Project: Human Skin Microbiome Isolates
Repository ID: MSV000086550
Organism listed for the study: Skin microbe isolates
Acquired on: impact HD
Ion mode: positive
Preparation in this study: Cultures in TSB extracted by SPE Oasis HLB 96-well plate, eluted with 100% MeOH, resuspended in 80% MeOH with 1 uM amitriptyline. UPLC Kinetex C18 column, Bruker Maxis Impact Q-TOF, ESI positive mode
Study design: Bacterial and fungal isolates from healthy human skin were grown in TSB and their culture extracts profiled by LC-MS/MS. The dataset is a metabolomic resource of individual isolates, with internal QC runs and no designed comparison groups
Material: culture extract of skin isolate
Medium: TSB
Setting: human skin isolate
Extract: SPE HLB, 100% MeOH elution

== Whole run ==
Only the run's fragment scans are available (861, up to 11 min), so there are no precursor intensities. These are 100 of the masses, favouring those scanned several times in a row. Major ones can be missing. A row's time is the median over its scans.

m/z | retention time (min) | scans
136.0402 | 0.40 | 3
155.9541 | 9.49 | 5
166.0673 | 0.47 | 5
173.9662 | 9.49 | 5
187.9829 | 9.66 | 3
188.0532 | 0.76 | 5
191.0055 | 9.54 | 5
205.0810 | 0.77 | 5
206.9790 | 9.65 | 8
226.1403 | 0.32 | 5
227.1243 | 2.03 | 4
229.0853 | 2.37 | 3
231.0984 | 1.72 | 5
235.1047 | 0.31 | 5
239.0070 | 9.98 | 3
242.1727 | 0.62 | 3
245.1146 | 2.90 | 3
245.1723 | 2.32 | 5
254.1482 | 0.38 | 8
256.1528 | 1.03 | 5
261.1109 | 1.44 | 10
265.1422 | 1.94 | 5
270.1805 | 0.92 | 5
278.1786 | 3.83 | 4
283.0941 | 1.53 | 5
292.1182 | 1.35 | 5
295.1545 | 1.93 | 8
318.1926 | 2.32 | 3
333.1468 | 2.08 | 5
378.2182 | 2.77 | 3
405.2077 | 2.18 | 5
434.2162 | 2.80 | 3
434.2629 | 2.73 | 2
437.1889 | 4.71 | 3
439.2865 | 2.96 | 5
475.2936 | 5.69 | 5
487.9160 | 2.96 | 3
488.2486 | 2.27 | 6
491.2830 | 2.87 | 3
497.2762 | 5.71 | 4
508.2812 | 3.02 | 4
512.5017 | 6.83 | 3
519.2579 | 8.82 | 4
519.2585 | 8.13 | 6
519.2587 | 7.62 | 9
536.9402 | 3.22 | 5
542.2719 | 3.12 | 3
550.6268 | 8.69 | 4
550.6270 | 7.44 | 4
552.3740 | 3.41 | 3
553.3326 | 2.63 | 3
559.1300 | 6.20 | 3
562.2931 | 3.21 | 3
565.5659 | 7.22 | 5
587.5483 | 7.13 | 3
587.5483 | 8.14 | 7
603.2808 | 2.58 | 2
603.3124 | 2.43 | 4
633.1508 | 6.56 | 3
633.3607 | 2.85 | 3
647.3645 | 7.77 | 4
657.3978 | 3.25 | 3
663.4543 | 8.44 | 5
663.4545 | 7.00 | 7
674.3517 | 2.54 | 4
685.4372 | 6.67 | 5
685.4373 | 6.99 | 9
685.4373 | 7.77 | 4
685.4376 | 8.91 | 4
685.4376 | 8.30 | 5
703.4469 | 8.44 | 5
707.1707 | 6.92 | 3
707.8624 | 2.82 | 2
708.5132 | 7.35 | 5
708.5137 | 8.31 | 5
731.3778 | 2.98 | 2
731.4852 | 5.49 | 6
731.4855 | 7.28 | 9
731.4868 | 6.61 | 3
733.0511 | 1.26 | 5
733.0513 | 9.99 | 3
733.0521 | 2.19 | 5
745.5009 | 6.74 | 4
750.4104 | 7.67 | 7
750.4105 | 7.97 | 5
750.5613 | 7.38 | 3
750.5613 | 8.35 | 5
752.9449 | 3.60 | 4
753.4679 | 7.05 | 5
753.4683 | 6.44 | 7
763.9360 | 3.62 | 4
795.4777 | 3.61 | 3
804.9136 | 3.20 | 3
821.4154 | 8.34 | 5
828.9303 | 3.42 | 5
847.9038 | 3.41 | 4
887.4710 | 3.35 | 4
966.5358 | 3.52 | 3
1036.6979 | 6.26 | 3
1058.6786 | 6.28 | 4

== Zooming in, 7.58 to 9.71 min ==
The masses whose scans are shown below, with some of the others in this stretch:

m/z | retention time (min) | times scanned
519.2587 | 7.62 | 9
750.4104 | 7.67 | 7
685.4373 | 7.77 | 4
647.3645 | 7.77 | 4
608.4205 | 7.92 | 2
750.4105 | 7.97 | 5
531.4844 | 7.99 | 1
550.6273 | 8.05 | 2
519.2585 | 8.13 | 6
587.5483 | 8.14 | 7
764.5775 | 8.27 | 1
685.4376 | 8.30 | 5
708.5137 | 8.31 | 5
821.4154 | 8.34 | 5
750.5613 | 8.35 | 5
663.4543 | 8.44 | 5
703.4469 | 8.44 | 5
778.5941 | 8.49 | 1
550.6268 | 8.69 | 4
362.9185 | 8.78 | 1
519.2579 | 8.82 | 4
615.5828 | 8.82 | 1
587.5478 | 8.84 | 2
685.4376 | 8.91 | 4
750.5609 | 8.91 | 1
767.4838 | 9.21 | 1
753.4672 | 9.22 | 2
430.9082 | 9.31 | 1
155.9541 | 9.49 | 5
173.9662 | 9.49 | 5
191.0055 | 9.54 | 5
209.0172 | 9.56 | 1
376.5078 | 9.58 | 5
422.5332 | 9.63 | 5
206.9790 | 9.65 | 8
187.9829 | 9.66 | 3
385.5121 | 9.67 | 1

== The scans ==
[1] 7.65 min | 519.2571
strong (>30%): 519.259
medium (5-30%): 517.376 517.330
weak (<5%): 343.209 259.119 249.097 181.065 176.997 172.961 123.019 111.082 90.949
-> Ion formula probably C27H34F3N4O3+. This scan alone may not settle the call.

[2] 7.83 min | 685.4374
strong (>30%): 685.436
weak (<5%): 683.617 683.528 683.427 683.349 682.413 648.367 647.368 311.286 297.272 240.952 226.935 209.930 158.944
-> The ion is C42H63NaO4P+. This ion alone may not settle the call.

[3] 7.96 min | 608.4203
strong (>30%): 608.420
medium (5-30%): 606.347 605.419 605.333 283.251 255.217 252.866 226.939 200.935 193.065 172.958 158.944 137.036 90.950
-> Ion formula probably C31H64NO6P2+. This scan alone may not settle the call.

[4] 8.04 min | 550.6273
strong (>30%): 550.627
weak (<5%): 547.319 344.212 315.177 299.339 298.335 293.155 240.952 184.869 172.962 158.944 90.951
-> Reads as inorganic or metal-containing ion. This scan alone may not settle the call.

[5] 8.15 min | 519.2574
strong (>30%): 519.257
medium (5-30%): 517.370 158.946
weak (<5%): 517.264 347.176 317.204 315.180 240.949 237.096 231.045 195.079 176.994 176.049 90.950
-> Ion formula probably C27H34F3N4O3+. This scan alone may not settle the call.

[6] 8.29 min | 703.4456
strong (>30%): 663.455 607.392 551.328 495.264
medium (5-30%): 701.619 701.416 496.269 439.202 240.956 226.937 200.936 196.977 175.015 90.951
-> Ion formula probably C42H65NaO5P+.
Peaks:
- 495.264: C28H41NaO4P+
- 551.328: C34H48O4P+
- 607.392: C38H56O4P+ (loss of C4H9NaO)
- 663.455: C42H64O4P+ (loss of HNaO)

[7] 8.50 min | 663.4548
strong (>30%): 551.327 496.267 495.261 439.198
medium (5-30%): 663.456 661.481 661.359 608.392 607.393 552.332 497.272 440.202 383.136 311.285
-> The ion is C42H64O4P+. This scan alone may not settle the call.

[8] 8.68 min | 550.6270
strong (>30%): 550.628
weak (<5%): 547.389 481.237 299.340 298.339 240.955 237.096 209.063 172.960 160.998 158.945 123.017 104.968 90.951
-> Reads as inorganic or metal-containing ion. This scan alone may not settle the call.

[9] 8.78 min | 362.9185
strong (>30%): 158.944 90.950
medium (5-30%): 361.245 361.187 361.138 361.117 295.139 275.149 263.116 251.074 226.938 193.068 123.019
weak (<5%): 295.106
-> Reads as inorganic or metal-containing ion.

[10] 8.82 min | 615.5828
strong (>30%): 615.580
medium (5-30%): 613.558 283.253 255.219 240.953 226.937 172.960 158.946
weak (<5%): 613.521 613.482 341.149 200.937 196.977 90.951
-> Reads as inorganic or metal-containing ion.

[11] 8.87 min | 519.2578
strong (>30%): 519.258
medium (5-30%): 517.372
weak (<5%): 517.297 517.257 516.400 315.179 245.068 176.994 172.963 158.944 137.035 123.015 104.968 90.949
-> Ion formula probably C27H34F3N4O3+. This scan alone may not settle the call.

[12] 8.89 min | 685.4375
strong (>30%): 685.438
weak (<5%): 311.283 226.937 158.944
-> The ion is C42H63NaO4P+. This ion alone may not settle the call.

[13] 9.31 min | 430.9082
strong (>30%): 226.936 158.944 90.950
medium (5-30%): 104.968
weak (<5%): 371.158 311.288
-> Reads as inorganic or metal-containing ion.

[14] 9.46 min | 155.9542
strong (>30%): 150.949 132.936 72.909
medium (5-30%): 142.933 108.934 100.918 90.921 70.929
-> Reads as inorganic or metal-containing ion.

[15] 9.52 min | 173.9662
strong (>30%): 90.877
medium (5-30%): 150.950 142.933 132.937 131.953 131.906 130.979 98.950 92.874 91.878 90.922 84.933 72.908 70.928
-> Reads as inorganic or metal-containing ion.

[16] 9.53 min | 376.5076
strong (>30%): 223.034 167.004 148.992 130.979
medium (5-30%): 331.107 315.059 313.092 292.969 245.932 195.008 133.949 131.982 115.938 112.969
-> Reads as inorganic or metal-containing ion. This scan alone may not settle the call.

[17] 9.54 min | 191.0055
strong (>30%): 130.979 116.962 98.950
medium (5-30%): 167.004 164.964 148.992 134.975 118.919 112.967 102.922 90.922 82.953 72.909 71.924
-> Reads as inorganic or metal-containing ion.

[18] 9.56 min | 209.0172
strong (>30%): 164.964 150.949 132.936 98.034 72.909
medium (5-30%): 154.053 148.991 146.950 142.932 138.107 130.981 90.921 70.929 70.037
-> Reads as inorganic or metal-containing ion.

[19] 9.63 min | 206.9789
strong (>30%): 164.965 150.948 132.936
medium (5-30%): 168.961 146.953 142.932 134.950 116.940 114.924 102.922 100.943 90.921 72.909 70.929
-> Reads as inorganic or metal-containing ion.

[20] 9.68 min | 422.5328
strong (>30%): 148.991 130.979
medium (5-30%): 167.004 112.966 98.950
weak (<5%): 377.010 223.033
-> Reads as inorganic or metal-containing ion.

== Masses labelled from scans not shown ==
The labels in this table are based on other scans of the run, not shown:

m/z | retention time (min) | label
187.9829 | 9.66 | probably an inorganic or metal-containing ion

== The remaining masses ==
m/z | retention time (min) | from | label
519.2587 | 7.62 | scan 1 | tentatively C27H34F3N4O3+
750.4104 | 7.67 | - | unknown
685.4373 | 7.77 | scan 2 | probably C42H63NaO4P+
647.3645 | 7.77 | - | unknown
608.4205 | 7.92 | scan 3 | tentatively C31H64NO6P2+
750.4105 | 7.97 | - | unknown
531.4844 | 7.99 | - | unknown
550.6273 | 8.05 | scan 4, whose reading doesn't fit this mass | unknown
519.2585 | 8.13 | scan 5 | tentatively C27H34F3N4O3+
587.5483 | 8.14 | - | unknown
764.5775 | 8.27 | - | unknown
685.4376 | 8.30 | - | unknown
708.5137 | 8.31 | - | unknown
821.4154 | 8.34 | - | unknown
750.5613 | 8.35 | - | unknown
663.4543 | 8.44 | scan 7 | probably C42H64O4P+
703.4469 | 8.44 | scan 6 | tentatively C42H65NaO5P+
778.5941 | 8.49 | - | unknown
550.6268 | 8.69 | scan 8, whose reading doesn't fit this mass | unknown
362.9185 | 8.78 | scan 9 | probably an inorganic or metal-containing ion
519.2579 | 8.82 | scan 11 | tentatively C27H34F3N4O3+
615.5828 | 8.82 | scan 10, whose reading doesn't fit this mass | unknown
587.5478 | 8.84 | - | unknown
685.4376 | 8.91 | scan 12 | probably C42H63NaO4P+
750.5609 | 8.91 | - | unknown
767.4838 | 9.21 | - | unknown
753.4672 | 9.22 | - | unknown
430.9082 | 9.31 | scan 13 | probably an inorganic or metal-containing ion
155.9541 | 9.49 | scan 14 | probably an inorganic or metal-containing ion
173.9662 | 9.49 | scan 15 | probably an inorganic or metal-containing ion
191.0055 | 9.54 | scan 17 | probably an inorganic or metal-containing ion
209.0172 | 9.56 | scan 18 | probably an inorganic or metal-containing ion
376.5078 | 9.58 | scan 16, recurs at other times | probably an inorganic or metal-containing ion (perhaps background, or a peak's tail)
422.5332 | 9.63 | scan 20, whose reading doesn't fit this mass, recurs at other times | unknown (perhaps background, or a peak's tail)
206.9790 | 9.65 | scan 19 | probably an inorganic or metal-containing ion
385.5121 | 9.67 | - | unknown